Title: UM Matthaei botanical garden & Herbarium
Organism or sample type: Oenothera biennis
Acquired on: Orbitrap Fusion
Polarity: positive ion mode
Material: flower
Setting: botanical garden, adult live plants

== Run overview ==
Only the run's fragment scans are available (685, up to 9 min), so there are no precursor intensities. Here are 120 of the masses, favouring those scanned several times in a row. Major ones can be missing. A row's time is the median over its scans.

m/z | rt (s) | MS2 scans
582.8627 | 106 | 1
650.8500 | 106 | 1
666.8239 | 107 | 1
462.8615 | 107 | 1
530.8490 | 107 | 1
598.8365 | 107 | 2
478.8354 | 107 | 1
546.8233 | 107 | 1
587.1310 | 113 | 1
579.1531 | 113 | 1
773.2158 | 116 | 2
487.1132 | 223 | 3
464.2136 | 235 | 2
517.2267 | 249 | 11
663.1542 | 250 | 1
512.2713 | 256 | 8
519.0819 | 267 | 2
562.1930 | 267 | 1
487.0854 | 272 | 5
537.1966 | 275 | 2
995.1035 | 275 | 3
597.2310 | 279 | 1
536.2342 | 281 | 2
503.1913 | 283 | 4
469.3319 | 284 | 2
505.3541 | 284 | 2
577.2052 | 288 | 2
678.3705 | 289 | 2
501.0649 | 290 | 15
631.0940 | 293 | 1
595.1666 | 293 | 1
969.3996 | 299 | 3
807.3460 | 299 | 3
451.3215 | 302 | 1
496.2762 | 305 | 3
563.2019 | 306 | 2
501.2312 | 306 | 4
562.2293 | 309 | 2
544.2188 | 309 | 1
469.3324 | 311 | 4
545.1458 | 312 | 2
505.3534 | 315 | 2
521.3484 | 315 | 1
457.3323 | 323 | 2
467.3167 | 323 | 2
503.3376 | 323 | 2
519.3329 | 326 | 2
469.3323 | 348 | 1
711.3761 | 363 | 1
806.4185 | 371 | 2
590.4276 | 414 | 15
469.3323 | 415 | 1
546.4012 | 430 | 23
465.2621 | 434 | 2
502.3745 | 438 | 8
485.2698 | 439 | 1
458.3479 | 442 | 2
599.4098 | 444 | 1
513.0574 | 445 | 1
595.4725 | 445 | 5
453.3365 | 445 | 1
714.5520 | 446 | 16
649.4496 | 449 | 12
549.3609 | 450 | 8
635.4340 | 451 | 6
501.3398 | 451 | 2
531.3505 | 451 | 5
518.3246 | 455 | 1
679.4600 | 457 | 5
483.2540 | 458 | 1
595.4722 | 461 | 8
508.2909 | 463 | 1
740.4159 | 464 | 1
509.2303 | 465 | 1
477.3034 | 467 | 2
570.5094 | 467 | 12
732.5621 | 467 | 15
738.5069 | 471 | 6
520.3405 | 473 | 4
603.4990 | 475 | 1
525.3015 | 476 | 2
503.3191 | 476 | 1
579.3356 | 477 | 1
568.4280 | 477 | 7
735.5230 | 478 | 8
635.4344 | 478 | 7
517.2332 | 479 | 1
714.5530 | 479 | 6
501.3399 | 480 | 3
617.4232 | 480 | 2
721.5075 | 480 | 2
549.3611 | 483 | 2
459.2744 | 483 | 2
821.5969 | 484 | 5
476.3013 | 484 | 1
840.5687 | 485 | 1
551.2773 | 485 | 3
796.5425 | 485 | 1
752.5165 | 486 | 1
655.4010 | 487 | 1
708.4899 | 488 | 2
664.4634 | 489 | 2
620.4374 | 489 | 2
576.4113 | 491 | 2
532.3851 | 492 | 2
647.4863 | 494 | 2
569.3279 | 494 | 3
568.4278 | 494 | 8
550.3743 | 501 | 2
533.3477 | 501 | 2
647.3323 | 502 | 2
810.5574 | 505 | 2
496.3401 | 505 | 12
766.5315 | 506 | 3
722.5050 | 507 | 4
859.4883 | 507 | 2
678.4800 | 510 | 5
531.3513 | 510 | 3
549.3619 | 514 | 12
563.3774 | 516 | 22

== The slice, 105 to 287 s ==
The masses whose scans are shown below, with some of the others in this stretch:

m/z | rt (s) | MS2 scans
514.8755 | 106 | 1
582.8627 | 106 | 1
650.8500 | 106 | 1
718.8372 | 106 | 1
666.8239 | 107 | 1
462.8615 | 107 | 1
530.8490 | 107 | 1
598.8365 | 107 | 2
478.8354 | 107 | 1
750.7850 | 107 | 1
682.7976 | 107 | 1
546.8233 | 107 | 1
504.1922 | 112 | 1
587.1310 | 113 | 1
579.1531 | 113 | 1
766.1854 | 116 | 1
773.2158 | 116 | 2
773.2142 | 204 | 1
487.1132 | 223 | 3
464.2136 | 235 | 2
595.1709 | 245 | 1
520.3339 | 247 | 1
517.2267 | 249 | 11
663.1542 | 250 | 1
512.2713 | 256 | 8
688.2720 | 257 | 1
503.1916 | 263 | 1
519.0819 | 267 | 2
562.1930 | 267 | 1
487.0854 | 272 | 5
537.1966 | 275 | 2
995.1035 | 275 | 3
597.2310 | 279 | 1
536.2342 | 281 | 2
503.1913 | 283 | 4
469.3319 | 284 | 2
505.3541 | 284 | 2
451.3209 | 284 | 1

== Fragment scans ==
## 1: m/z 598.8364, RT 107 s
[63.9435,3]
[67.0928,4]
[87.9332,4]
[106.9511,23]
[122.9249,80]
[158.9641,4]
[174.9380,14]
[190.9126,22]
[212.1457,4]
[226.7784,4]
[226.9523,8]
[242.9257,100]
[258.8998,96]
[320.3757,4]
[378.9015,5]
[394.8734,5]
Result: Likely inorganic or metal-containing ion. (p = 0.80)

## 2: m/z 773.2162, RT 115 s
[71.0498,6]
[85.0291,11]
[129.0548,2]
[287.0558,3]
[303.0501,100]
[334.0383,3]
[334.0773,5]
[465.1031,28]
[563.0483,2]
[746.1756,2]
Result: C33H41O21+; most likely C33H40O21 as [M+H]+. No structure assigned. (p = 1.00). Class: Flavonoids.
Peak assignments: 465.1031 C21H21O12+; 303.0501 C15H11O7+; 85.0291 C4H5O2+; 71.0498 C4H7O+
Possible structures for C33H40O21 [M+H]+ (probability): CC1OC(OC2C(Oc3c(-c4ccc(O)c(O)c4)oc4cc(OC5OC(CO)C(O)C(O)C5O)cc(O)c4c3=O)OC(CO)C(O)C2O)C(O)C(O)C1O, p=0.08; CC1OC(OCC2OC(Oc3c(-c4ccc(O)cc4)oc4cc(O)c(OC5OC(CO)C(O)C(O)C5O)c(O)c4c3=O)C(O)C(O)C2O)C(O)C(O)C1O, p=0.04; CC1OC(OCC2OC(Oc3cc(O)c4c(=O)c(OC5OC(CO)C(O)C(O)C5O)c(-c5ccc(O)c(O)c5)oc4c3)C(O)C(O)C2O)C(O)C(O)C1O, p=0.03; not listed, p=0.85

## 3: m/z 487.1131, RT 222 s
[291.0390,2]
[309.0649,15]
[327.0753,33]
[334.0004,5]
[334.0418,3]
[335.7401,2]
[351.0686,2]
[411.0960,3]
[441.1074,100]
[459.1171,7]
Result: Likely metal adduct ion. (p = 0.55)

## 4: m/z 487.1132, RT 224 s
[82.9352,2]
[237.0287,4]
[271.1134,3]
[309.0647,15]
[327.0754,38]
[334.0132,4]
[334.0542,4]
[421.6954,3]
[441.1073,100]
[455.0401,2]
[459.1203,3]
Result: Likely metal adduct ion. (p = 0.55)

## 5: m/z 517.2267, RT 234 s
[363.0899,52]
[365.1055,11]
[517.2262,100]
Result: Ion formula probably C22H38NaO12+. (p = 0.76).
Peak assignments: 517.2262 C22H38NaO12+ (precursor); 365.1055 C12H22NaO11+ loss of C10H16O; 363.0899 C12H20NaO11+ loss of C10H18O

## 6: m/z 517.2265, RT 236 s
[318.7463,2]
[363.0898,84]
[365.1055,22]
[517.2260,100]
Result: Ion formula probably C22H38NaO12+. (p = 0.82).
Peak assignments: 517.2260 C22H38NaO12+ (precursor); 365.1055 C12H22NaO11+ loss of C10H16O; 363.0898 C12H20NaO11+ loss of C10H18O

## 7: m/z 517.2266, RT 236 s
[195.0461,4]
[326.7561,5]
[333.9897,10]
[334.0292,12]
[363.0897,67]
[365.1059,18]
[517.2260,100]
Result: Ion formula probably C22H38NaO12+. (p = 0.71).
Peak assignments: 517.2260 C22H38NaO12+ (precursor); 365.1059 C12H22NaO11+ loss of C10H16O; 363.0897 C12H20NaO11+ loss of C10H18O

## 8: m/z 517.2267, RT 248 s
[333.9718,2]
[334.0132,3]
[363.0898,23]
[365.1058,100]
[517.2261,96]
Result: Ion formula probably C22H38NaO12+. (p = 0.76).
Peak assignments: 517.2261 C22H38NaO12+ (precursor); 365.1058 C12H22NaO11+ loss of C10H16O; 363.0898 C12H20NaO11+ loss of C10H18O

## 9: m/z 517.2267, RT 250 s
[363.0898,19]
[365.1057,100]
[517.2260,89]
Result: Ion formula probably C22H38NaO12+. (p = 0.77).
Peak assignments: 517.2260 C22H38NaO12+ (precursor); 365.1057 C12H22NaO11+ loss of C10H16O; 363.0898 C12H20NaO11+ loss of C10H18O

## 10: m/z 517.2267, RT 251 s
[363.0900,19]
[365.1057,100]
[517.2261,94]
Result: Ion formula probably C22H38NaO12+. (p = 0.77).
Peak assignments: 517.2261 C22H38NaO12+ (precursor); 365.1057 C12H22NaO11+ loss of C10H16O; 363.0900 C12H20NaO11+ loss of C10H18O

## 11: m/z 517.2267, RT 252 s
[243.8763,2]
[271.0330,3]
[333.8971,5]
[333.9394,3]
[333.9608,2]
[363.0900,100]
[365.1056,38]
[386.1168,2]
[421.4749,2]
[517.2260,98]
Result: Ion formula probably C22H38NaO12+. This scan alone may not settle the call. (p = 0.75).
Peak assignments: 517.2260 C22H38NaO12+ (precursor); 365.1056 C12H22NaO11+ loss of C10H16O; 363.0900 C12H20NaO11+ loss of C10H18O

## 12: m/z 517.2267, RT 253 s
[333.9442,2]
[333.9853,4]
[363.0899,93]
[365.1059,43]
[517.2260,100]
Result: Ion formula probably C22H38NaO12+. This scan alone may not settle the call. (p = 0.74).
Peak assignments: 517.2260 C22H38NaO12+ (precursor); 365.1059 C12H22NaO11+ loss of C10H16O; 363.0899 C12H20NaO11+ loss of C10H18O

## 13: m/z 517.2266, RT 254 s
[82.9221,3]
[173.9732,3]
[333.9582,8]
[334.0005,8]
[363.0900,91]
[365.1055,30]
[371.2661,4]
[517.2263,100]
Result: Ion formula probably C22H38NaO12+. This scan alone may not settle the call. (p = 0.74).
Peak assignments: 517.2263 C22H38NaO12+ (precursor); 365.1055 C12H22NaO11+ loss of C10H16O; 363.0900 C12H20NaO11+ loss of C10H18O

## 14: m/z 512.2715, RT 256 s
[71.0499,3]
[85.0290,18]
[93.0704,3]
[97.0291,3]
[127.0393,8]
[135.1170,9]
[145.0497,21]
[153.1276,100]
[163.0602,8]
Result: C22H42NO12+; most likely C22H38O12 as [M+NH4]+. No structure assigned. (p = 0.99).
Peak assignments: 163.0602 C6H11O5+; 153.1276 C10H17O+; 145.0497 C6H9O4+; 135.1170 C10H15+; 127.0393 C6H7O3+; 85.0290 C4H5O2+

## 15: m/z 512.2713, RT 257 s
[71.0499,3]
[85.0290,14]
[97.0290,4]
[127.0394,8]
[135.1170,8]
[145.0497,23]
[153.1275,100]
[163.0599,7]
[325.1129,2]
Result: C22H42NO12+; most likely C22H38O12 as [M+NH4]+. No structure assigned. (p = 0.99).
Peak assignments: 163.0599 C6H11O5+; 153.1275 C10H17O+; 145.0497 C6H9O4+; 135.1170 C10H15+; 127.0394 C6H7O3+; 85.0290 C4H5O2+

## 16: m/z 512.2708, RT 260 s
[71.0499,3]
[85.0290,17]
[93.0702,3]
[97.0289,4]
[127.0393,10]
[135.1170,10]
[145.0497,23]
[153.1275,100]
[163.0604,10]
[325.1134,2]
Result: C22H42NO12+; most likely C22H38O12 as [M+NH4]+. No structure assigned. (p = 0.99).
Peak assignments: 163.0604 C6H11O5+; 153.1275 C10H17O+; 145.0497 C6H9O4+; 135.1170 C10H15+; 127.0393 C6H7O3+; 85.0290 C4H5O2+

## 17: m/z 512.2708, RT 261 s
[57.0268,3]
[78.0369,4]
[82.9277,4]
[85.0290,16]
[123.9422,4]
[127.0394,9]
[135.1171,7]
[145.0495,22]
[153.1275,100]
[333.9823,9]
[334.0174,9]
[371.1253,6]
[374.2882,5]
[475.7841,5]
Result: C22H42NO12+; most likely C22H38O12 as [M+NH4]+. No structure assigned. (p = 0.94).
Peak assignments: 153.1275 C10H17O+; 145.0495 C6H9O4+; 135.1171 C10H15+; 127.0394 C6H7O3+; 85.0290 C4H5O2+

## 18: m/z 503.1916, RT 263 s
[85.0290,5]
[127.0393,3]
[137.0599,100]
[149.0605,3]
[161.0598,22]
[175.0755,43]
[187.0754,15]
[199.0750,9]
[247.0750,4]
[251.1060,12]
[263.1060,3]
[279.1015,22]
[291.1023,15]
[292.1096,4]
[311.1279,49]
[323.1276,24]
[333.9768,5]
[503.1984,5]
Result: Ion formula C26H31O10+; adduct and structure open. (p = 1.00).
Peak assignments: 323.1276 C20H19O4+ loss of C6H12O6; 311.1279 C19H19O4+ loss of C7H12O6; 291.1023 C19H15O3+; 279.1015 C18H15O3+; 251.1060 C17H15O2+; 199.0750 C13H11O2+; 187.0754 C12H11O2+; 175.0755 C11H11O2+; 161.0598 C10H9O2+; 137.0599 C8H9O2+; 85.0290 C4H5O2+

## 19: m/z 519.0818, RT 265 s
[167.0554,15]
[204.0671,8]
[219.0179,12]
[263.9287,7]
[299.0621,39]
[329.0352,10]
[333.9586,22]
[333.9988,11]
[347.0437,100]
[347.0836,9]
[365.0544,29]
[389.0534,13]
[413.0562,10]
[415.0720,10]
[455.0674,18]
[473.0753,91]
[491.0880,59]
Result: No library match. No formula scored well. Mass differences fit CO to 491.0880, CH2O2 to 473.0753, CH2O2 + H2O to 455.0674.

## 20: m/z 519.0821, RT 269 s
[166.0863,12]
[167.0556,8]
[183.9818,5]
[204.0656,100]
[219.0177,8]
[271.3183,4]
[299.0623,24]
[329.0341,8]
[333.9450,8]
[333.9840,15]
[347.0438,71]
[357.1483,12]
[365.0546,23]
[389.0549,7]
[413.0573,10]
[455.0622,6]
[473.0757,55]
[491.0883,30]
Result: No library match. No formula scored well. Mass differences fit CO to 491.0883, CH2O2 to 473.0757.

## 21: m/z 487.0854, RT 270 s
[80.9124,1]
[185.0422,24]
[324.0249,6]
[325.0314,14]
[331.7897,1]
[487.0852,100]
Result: [M+Na]+ of C21H20O12; a weak lead is Hyperoside, O=c1c(OC2OC(CO)C(O)C(O)C2O)c(-c2ccc(O)c(O)c2)oc2cc(O)cc(O)c12 or something close to it. (p = 0.65). Class: Flavonoids.
Peak assignments: 487.0852 C21H20NaO12+ (precursor); 325.0314 C15H10NaO7+ loss of C6H10O5; 324.0249 C15H9NaO7+•; 185.0422 C6H10NaO5+

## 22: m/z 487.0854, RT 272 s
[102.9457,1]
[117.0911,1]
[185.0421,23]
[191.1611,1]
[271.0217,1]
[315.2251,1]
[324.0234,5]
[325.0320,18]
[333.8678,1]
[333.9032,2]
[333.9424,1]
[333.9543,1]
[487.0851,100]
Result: [M+Na]+ of C21H20O12; a weak lead is Hyperoside, O=c1c(OC2OC(CO)C(O)C(O)C2O)c(-c2ccc(O)c(O)c2)oc2cc(O)cc(O)c12 or something close to it. (p = 0.64).
Peak assignments: 487.0851 C21H20NaO12+ (precursor); 325.0320 C15H10NaO7+ loss of C6H10O5; 324.0234 C15H9NaO7+•; 185.0421 C6H10NaO5+

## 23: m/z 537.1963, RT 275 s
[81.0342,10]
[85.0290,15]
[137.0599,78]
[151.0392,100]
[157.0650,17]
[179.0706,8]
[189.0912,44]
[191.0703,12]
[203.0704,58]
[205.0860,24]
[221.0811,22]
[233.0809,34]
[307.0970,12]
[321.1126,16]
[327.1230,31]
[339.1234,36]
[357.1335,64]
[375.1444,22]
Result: C26H33O12+; most likely C26H32O12 as [M+H]+. No structure assigned. (p = 0.99). Class: Lignan glycosides.
Peak assignments: 375.1444 C20H23O7+ loss of C6H10O5; 357.1335 C20H21O6+ loss of C6H12O6; 339.1234 C20H19O5+ loss of C6H14O7; 327.1230 C19H19O5+; 233.0809 C13H13O4+; 221.0811 C12H13O4+; 205.0860 C12H13O3+; 203.0704 C12H11O3+; 191.0703 C11H11O3+; 189.0912 C12H13O2+; 179.0706 C10H11O3+; 157.0650 C11H9O+; 151.0392 C8H7O3+; 137.0599 C8H9O2+; 85.0290 C4H5O2+; 81.0342 C5H5O+
Possible structures for C26H32O12 [M+H]+ (probability): 1-Hydroxypinoresinol 1-O-glucoside, COc1cc(C2OCC3(OC4OC(CO)C(O)C(O)C4O)C(c4ccc(O)c(OC)c4)OCC23)ccc1O, p=0.22; COc1cc(C2OCC(C(=O)c3ccc(OC4OC(CO)C(O)C(O)C4O)c(OC)c3)C2CO)ccc1O, p=0.07; not listed, p=0.71

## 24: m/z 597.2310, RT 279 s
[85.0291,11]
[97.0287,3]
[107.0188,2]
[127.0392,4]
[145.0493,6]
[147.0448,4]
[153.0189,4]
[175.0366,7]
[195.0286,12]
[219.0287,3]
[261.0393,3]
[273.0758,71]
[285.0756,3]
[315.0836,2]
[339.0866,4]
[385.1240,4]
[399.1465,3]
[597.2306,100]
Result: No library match. No formula scored well. By mass alone: 127.0392 C6H7O3+, 85.0291 C4H5O2+.

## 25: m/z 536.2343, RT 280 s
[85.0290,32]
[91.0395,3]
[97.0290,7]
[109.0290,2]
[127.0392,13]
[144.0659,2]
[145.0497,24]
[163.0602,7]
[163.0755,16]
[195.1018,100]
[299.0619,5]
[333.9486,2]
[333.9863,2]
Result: [M+NH4]+ of C23H34O13; a weak lead is C=CCc1cc(OC)c(OC2OC(COC3OC(CO)C(O)C(O)C3O)C(O)C(O)C2O)c(OC)c1 or something close to it. (p = 0.52).
Peak assignments: 299.0619 C9H15O11+; 195.1018 C11H15O3+; 163.0755 C10H11O2+; 163.0602 C6H11O5+; 145.0497 C6H9O4+; 127.0392 C6H7O3+; 97.0290 C5H5O2+; 85.0290 C4H5O2+
Possible structures for C23H34O13 [M+NH4]+ (probability): C=CCc1cc(OC)c(OC2OC(COC3OC(CO)C(O)C(O)C3O)C(O)C(O)C2O)c(OC)c1, p=0.23; not listed, p=0.77

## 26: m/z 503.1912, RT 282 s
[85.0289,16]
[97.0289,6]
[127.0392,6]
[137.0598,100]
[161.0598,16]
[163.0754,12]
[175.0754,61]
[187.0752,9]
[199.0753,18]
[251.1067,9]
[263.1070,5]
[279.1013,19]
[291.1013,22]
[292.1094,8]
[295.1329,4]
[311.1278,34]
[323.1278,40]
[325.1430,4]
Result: Ion formula C26H31O10+; adduct and structure open. (p = 1.00).
Peak assignments: 323.1278 C20H19O4+ loss of C6H12O6; 311.1278 C19H19O4+ loss of C7H12O6; 295.1329 C19H19O3+; 291.1013 C19H15O3+; 279.1013 C18H15O3+; 263.1070 C18H15O2+; 251.1067 C17H15O2+; 199.0753 C13H11O2+; 187.0752 C12H11O2+; 175.0754 C11H11O2+; 163.0754 C10H11O2+; 161.0598 C10H9O2+; 137.0598 C8H9O2+; 127.0392 C6H7O3+; 97.0289 C5H5O2+; 85.0289 C4H5O2+

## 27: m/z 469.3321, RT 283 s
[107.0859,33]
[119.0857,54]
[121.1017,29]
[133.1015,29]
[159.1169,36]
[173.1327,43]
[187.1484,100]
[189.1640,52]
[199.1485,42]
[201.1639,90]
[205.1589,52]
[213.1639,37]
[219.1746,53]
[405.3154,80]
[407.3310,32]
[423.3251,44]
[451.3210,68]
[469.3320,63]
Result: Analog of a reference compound (C=C(C)C1CCC2(C(=O)O)CCC3(C)C(CCC4C5(C)CCC(=O)C(C)(C)C5C(O)CC43C)C12); mass difference -2.0157, -H2. Ion C30H45O4+, neutral C30H44O4. Probably two fewer hydrogens (one more ring or double bond); the site is not known. The formula is firmer than the structure.
Peak assignments: 469.3320 C30H45O4+ (precursor); 451.3210 C30H43O3+ loss of H2O; 407.3310 C29H43O+ loss of CH2O3; 405.3154 C29H41O+ loss of CH2O2 + H2O; 219.1746 C15H23O+; 213.1639 C16H21+; 205.1589 C14H21O+; 201.1639 C15H21+; 199.1485 C15H19+; 189.1640 C14H21+; 187.1484 C14H19+; 173.1327 C13H17+; 159.1169 C12H15+; 133.1015 C10H13+; 121.1017 C9H13+; 119.0857 C9H11+; 107.0859 C8H11+

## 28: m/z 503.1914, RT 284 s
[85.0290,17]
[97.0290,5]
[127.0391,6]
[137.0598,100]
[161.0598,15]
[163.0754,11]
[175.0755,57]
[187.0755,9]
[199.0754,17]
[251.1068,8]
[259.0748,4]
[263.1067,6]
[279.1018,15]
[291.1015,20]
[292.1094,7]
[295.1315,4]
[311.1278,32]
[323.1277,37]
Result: Ion formula C26H31O10+; adduct and structure open. (p = 1.00).
Peak assignments: 323.1277 C20H19O4+ loss of C6H12O6; 311.1278 C19H19O4+ loss of C7H12O6; 291.1015 C19H15O3+; 279.1018 C18H15O3+; 263.1067 C18H15O2+; 251.1068 C17H15O2+; 199.0754 C13H11O2+; 187.0755 C12H11O2+; 175.0755 C11H11O2+; 163.0754 C10H11O2+; 161.0598 C10H9O2+; 137.0598 C8H9O2+; 127.0391 C6H7O3+; 97.0290 C5H5O2+; 85.0290 C4H5O2+

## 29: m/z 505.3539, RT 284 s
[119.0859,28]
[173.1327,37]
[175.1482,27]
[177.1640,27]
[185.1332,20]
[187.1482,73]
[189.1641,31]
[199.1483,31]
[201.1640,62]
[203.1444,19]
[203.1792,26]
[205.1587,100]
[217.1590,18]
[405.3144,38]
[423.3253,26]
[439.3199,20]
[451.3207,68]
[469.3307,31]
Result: C30H49O6+; most likely C30H48O6 as [M+H]+. No structure assigned. (p = 0.99). Class: Prenol lipids.
Peak assignments: 469.3307 C30H45O4+ loss of 2 H2O; 451.3207 C30H43O3+ loss of 3 H2O; 439.3199 C29H43O3+; 423.3253 C29H43O2+; 405.3144 C29H41O+; 217.1590 C15H21O+; 205.1587 C14H21O+; 203.1792 C15H23+; 201.1640 C15H21+; 199.1483 C15H19+; 189.1641 C14H21+; 187.1482 C14H19+; 185.1332 C14H17+; 177.1640 C13H21+; 175.1482 C13H19+; 173.1327 C13H17+; 119.0859 C9H11+
Possible structures for C30H48O6 [M+H]+ (probability): Myrianthic acid, CC1CCC2(C(=O)O)CCC3(C)C(=CCC4C5(C)CC(O)C(O)C(C)(CO)C5CCC43C)C2C1(C)O, p=0.15; Arjungenin, CC1(C)CCC2(C(=O)O)CCC3(C)C(=CCC4C5(C)CC(O)C(O)C(C)(CO)C5CCC43C)C2C1O, p=0.10; 1,2,3,19-Tetrahydroxyurs-12-en-28-oic acid, CC1CCC2(C(=O)O)CCC3(C)C(=CCC4C5(C)C(O)C(O)C(O)C(C)(C)C5CCC43C)C2C1(C)O, p=0.04; not listed, p=0.71

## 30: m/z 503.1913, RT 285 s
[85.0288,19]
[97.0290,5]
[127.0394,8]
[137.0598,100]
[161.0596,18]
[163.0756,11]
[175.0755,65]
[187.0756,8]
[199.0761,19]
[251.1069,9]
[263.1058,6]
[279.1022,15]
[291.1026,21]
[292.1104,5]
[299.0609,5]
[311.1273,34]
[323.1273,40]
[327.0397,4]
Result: Ion formula C26H31O10+; adduct and structure open. (p = 1.00).
Peak assignments: 323.1273 C20H19O4+ loss of C6H12O6; 311.1273 C19H19O4+ loss of C7H12O6; 291.1026 C19H15O3+; 279.1022 C18H15O3+; 263.1058 C18H15O2+; 251.1069 C17H15O2+; 199.0761 C13H11O2+; 187.0756 C12H11O2+; 175.0755 C11H11O2+; 163.0756 C10H11O2+; 161.0596 C10H9O2+; 137.0598 C8H9O2+; 127.0394 C6H7O3+; 97.0290 C5H5O2+; 85.0288 C4H5O2+

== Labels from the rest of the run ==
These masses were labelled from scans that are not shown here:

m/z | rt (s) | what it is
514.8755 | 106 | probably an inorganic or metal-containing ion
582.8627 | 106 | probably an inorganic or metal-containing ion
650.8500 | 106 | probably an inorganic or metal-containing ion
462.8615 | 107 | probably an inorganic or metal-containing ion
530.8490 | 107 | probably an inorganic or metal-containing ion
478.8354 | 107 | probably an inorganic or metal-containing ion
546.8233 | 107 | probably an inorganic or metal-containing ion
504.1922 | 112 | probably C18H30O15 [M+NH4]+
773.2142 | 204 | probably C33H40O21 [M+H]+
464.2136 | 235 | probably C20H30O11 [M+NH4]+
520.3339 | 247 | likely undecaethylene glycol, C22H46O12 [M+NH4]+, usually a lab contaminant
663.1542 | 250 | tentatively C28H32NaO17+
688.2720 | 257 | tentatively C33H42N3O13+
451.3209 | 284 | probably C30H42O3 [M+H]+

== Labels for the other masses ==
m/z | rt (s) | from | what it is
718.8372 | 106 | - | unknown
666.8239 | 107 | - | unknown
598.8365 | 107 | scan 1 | probably an inorganic or metal-containing ion
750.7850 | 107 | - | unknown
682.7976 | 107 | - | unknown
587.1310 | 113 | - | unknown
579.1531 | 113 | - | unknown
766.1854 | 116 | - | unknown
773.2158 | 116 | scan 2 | probably C33H40O21 [M+H]+
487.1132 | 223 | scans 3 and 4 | probably a metal adduct ion
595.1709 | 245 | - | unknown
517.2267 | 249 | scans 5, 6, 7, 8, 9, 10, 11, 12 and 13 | tentatively C22H38NaO12+
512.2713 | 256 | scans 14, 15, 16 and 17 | probably C22H38O12 [M+NH4]+
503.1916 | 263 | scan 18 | C26H31O10+
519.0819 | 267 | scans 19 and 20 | unknown
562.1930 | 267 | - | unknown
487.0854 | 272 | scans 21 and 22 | tentatively Hyperoside or an isomer, C21H20O12 [M+Na]+
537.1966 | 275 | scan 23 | probably C26H32O12 [M+H]+
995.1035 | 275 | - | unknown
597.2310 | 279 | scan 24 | unknown
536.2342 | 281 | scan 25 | tentatively C=CCc1cc(OC)c(OC2OC(COC3OC(CO)C(O)C(O)C3O)C(O)C(O)C2O)c(OC)c1 or an isomer, C23H34O13 [M+NH4]+
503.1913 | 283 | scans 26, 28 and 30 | C26H31O10+
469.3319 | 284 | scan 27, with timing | probably [M+H-2H2O]+ of the molecule that gives 505.3541 (C30H48O6)
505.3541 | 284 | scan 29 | probably C30H48O6 [M+H]+

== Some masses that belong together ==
- At 284 s, 2 masses probably come from one molecule, C30H48O6: 505.3541 [M+H]+ and 469.3319 [M+H-2H2O]+.